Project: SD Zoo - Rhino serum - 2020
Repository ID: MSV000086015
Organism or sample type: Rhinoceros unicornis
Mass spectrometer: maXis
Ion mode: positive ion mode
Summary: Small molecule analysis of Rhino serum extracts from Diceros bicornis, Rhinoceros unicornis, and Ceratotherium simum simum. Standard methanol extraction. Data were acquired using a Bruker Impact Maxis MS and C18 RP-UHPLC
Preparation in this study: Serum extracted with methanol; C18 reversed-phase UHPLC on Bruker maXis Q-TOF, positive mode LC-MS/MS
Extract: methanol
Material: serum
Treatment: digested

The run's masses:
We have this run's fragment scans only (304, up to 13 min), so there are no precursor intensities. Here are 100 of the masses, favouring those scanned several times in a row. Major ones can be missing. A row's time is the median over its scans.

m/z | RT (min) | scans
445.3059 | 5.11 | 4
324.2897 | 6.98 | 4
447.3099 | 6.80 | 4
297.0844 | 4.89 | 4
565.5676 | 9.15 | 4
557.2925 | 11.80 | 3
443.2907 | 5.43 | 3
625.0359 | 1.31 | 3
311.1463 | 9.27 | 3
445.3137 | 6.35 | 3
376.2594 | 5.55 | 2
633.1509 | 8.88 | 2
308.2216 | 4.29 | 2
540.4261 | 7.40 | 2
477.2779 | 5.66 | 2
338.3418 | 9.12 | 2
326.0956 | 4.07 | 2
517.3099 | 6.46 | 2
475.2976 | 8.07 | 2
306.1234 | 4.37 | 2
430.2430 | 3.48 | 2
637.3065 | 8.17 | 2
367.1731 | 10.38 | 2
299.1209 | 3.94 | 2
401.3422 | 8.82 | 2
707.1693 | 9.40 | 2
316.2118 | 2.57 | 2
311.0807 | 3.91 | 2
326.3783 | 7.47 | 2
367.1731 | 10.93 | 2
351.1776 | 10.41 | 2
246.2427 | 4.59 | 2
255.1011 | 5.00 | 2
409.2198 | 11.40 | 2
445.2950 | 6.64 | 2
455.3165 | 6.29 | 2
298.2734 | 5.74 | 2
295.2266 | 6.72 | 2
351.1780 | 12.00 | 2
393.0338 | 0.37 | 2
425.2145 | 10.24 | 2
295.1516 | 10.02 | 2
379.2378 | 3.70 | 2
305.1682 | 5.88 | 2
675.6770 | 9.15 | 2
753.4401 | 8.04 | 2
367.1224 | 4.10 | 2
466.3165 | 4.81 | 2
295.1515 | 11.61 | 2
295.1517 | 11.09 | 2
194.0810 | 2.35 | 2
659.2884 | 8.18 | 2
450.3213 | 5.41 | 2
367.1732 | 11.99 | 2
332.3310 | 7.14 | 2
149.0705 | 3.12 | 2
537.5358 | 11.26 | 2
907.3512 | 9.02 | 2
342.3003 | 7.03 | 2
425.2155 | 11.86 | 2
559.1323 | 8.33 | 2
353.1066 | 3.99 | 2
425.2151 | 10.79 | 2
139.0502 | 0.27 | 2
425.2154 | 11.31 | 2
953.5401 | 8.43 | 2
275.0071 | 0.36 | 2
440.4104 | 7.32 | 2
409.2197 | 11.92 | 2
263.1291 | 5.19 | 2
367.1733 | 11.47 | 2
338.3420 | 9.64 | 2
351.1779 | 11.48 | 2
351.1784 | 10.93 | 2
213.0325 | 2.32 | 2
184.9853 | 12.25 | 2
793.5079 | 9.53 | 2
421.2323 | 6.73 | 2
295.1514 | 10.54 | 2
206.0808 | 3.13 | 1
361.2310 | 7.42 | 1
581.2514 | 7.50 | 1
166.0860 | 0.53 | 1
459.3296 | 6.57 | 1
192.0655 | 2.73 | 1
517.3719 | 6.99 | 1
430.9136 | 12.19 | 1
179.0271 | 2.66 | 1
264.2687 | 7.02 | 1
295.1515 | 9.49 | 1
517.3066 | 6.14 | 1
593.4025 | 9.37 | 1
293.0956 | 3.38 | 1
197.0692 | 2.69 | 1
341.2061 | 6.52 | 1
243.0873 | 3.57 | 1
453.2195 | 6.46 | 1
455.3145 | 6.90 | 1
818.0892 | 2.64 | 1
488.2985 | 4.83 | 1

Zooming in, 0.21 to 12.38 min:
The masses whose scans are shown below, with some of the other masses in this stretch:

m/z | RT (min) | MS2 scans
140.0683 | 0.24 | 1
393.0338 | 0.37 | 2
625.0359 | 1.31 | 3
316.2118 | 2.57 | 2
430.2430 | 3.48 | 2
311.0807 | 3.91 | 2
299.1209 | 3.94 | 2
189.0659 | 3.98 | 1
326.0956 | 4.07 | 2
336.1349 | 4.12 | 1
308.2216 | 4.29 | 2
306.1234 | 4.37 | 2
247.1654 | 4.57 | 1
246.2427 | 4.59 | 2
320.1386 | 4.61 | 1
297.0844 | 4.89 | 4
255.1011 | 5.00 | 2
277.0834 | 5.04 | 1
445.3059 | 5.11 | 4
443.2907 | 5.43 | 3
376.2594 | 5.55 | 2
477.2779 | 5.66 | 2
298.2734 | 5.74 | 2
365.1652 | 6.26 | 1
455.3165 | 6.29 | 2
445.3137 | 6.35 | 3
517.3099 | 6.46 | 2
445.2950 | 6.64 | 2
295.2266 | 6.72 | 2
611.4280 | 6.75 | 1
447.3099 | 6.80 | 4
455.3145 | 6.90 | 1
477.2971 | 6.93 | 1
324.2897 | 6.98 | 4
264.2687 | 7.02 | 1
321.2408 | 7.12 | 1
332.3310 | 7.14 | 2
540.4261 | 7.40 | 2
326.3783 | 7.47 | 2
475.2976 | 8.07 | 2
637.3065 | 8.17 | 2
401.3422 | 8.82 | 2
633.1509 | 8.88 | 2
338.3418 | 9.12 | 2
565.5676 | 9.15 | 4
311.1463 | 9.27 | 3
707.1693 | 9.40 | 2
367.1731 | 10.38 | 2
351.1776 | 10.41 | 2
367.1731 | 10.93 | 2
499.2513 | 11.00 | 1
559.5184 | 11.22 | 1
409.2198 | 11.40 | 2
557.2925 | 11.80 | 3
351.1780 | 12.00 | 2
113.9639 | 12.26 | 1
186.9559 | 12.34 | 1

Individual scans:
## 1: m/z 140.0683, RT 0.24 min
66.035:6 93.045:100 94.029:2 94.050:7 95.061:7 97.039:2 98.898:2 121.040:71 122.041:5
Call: By mass alone: 95.061 C5H7N2+, 93.045 C5H5N2+.

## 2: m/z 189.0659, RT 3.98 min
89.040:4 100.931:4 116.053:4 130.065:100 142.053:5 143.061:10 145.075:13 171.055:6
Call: [M+H]+ of C10H8N2O2; best candidate, uncertain: 2-(1H-indol-3-yl)-N-oxoacetamide, O=NC(=O)Cc1c[nH]c2ccccc12. Confidence 0.65.
Candidates for C10H8N2O2 [M+H]+, with the chance of each:
  2-(1H-indol-3-yl)-N-oxoacetamide, O=NC(=O)Cc1c[nH]c2ccccc12, p=65%
  not listed, p=35%
Fragment ions:
  130.065 C9H8N+
  143.061 C9H7N2+
  145.075 C9H9N2+
  171.055 C10H7N2O+

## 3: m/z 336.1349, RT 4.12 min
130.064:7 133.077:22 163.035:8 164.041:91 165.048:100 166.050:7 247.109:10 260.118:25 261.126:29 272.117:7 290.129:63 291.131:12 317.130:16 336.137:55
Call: Neutral losses: CH2O2 to 290.129. By mass alone: 133.077 C8H9N2+.

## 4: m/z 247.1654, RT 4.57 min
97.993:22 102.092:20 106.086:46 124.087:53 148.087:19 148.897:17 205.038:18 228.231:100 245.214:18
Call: Possibly a dimer of the ion at 124.087. By mass alone: 148.087 C8H10N3+, 106.086 C4H12NO2+, 102.092 C5H12NO+.

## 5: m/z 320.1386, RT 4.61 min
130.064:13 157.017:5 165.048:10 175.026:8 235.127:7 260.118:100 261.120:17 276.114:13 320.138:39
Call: Neutral losses: C2H4O2 to 260.118.

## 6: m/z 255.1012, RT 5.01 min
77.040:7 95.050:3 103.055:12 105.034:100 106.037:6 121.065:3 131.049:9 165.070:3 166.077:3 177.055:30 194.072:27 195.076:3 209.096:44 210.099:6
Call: [M+H]+ of Ketoprofen (C16H14O3); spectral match. CC(C(=O)O)c1cccc(C(=O)c2ccccc2)c1.
Fragment ions:
  95.050 C6H7O+
  103.055 C8H7+
  105.034 C7H5O+ benzoyl
  121.065 C8H9O+
  131.049 C9H7O+
  165.070 C13H9+
  177.055 C10H9O3+ from *C(=O)c1cccc(C(C)C(=O)O)c1
  194.072 C14H10O+•
  209.096 C15H13O+

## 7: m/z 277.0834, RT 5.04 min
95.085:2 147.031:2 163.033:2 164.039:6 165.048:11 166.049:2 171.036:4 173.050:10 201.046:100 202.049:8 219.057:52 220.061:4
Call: Elutes with scan 6, and together they fit one molecule, C16H14O3, as [M+H]+ there and [M+Na]+ here. That would make the ion C16H14NaO3+.

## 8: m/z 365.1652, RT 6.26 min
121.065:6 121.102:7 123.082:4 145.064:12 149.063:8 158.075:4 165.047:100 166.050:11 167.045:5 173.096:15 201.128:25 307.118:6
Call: By mass alone: 121.102 C9H13+, 121.065 C8H9O+.

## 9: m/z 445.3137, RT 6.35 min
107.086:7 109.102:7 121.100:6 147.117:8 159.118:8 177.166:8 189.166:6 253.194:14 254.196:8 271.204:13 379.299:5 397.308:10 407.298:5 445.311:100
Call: By mass alone: 147.117 C11H15+, 107.086 C8H11+.

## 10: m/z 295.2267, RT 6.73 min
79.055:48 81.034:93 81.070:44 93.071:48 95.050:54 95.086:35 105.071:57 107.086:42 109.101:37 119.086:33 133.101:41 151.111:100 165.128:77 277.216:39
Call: A weak lead: FA 18:3;O, C18H30O3, [M+H]+. Confidence 0.59.
Fragment ions:
  79.055 C6H7+
  81.034 C5H5O+
  81.070 C6H9+
  93.071 C7H9+
  95.050 C6H7O+
  95.086 C7H11+
  105.071 C8H9+
  107.086 C8H11+
  109.101 C8H13+
  119.086 C9H11+
  133.101 C10H13+
  151.111 C10H15O+
  165.128 C11H17O+
  277.216 C18H29O2+

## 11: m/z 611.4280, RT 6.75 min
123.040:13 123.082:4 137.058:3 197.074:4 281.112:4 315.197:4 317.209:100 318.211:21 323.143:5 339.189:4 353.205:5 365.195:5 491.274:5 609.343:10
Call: Elutes with scan 10, and the two masses fit one molecule, C18H30O3, as [M+H]+ there and [2M+Na]+ here. So this ion is probably C36H60NaO6+.
Fragment ions:
  317.209 C18H30NaO3+

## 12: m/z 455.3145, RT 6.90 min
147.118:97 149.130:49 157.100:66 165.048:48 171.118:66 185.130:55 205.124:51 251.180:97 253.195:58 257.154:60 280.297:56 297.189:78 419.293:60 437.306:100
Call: Tentative composition C29H43O4+. This scan alone may not settle the call.

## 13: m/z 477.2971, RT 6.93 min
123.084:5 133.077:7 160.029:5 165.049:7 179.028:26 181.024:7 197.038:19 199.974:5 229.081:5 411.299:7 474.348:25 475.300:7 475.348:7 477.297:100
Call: Tentative composition C29H42NaO4+. This ion alone may not settle the call.

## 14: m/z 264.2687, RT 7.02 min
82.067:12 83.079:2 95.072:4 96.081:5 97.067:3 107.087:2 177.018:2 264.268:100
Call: Tentative composition C18H34N+. This scan alone may not settle the call.

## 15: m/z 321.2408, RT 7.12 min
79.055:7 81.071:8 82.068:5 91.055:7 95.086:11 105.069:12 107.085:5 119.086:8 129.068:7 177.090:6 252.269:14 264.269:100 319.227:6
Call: Tentative composition C18H34NaO3+. This ion alone may not settle the call. Much of the strong signal is not assigned to this ion.

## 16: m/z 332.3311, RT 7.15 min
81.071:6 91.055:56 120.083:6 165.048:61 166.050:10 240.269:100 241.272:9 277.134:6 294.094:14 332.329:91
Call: By mass alone: 91.055 C7H7+, 81.071 C6H9+.

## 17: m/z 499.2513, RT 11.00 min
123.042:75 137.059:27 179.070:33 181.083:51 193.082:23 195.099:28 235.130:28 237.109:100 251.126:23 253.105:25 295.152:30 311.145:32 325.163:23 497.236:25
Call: Formula candidates: C23H40NaO10+ 0.10.

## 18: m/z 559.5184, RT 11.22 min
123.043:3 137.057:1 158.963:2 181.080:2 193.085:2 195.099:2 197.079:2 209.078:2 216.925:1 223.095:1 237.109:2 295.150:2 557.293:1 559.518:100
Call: Tentative composition C34H68N2NaO2+. This ion alone may not settle the call.

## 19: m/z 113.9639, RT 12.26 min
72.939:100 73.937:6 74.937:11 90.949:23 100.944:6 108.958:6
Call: Likely inorganic or metal-containing ion. Confidence 0.80.

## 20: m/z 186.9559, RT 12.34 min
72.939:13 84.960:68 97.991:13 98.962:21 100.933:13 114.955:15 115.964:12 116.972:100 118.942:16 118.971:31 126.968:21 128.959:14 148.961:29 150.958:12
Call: Likely inorganic or metal-containing ion. Confidence 0.80.

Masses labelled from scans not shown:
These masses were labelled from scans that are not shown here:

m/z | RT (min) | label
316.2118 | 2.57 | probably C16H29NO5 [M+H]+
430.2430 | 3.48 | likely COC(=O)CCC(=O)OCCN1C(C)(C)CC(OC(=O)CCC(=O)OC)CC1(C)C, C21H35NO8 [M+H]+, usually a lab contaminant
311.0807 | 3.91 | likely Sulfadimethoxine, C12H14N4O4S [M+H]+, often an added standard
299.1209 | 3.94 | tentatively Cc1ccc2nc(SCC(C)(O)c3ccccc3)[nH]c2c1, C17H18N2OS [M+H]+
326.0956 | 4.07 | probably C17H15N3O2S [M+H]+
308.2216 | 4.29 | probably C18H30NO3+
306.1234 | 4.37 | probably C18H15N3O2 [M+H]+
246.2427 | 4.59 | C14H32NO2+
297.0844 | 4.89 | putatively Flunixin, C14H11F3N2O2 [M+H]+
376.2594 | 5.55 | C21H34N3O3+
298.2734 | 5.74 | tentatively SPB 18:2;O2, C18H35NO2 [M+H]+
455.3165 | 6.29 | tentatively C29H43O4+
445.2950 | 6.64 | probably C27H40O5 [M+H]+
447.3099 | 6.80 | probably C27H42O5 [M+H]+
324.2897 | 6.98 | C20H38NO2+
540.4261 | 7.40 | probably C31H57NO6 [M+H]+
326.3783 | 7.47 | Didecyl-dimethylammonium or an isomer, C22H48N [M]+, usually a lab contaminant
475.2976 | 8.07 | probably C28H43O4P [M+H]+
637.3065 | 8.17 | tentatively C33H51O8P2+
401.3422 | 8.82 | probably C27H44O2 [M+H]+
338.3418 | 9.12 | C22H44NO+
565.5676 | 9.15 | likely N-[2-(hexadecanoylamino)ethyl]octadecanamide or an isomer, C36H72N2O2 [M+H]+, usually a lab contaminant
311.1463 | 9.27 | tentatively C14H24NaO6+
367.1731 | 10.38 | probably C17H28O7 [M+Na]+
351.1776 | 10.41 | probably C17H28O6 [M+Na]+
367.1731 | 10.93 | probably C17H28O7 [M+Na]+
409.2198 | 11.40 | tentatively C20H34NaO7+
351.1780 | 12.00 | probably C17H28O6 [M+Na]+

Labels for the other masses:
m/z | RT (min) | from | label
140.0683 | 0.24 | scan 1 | not assigned
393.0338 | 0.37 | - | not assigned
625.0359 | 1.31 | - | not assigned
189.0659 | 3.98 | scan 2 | tentatively 2-(1H-indol-3-yl)-N-oxoacetamide, C10H8N2O2 [M+H]+
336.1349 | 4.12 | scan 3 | not assigned
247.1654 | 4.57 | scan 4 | not assigned
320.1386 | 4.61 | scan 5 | not assigned
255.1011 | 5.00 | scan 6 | putatively Ketoprofen, C16H14O3 [M+H]+
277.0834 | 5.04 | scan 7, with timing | probably [M+Na]+ of the molecule that gives 255.1011 (putatively Ketoprofen)
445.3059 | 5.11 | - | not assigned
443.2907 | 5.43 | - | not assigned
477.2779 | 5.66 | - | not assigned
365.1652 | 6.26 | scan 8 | not assigned
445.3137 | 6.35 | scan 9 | not assigned
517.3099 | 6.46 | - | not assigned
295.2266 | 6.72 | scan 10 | tentatively FA 18:3;O, C18H30O3 [M+H]+
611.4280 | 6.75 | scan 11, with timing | probably [2M+Na]+ of the molecule that gives 295.2266 (tentatively FA 18:3;O)
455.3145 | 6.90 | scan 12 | tentatively C29H43O4+
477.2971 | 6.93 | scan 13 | tentatively C29H42NaO4+
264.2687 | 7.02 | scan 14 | tentatively C18H34N+
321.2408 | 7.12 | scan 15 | tentatively C18H34NaO3+ (the spectrum may be mixed)
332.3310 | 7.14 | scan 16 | not assigned
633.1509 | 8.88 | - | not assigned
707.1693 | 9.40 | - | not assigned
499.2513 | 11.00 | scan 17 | not assigned
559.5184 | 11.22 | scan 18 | tentatively C34H68N2NaO2+
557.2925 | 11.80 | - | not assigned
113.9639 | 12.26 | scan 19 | probably an inorganic or metal-containing ion
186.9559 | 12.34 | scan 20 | probably an inorganic or metal-containing ion

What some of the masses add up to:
- At 5.00 min, 2 masses probably come from one molecule, putatively Ketoprofen (C16H14O3): 255.1011 [M+H]+ and 277.0834 [M+Na]+.
- At 6.72 min, 2 masses probably come from one molecule, tentatively FA 18:3;O (C18H30O3): 295.2266 [M+H]+ and 611.4280 [2M+Na]+.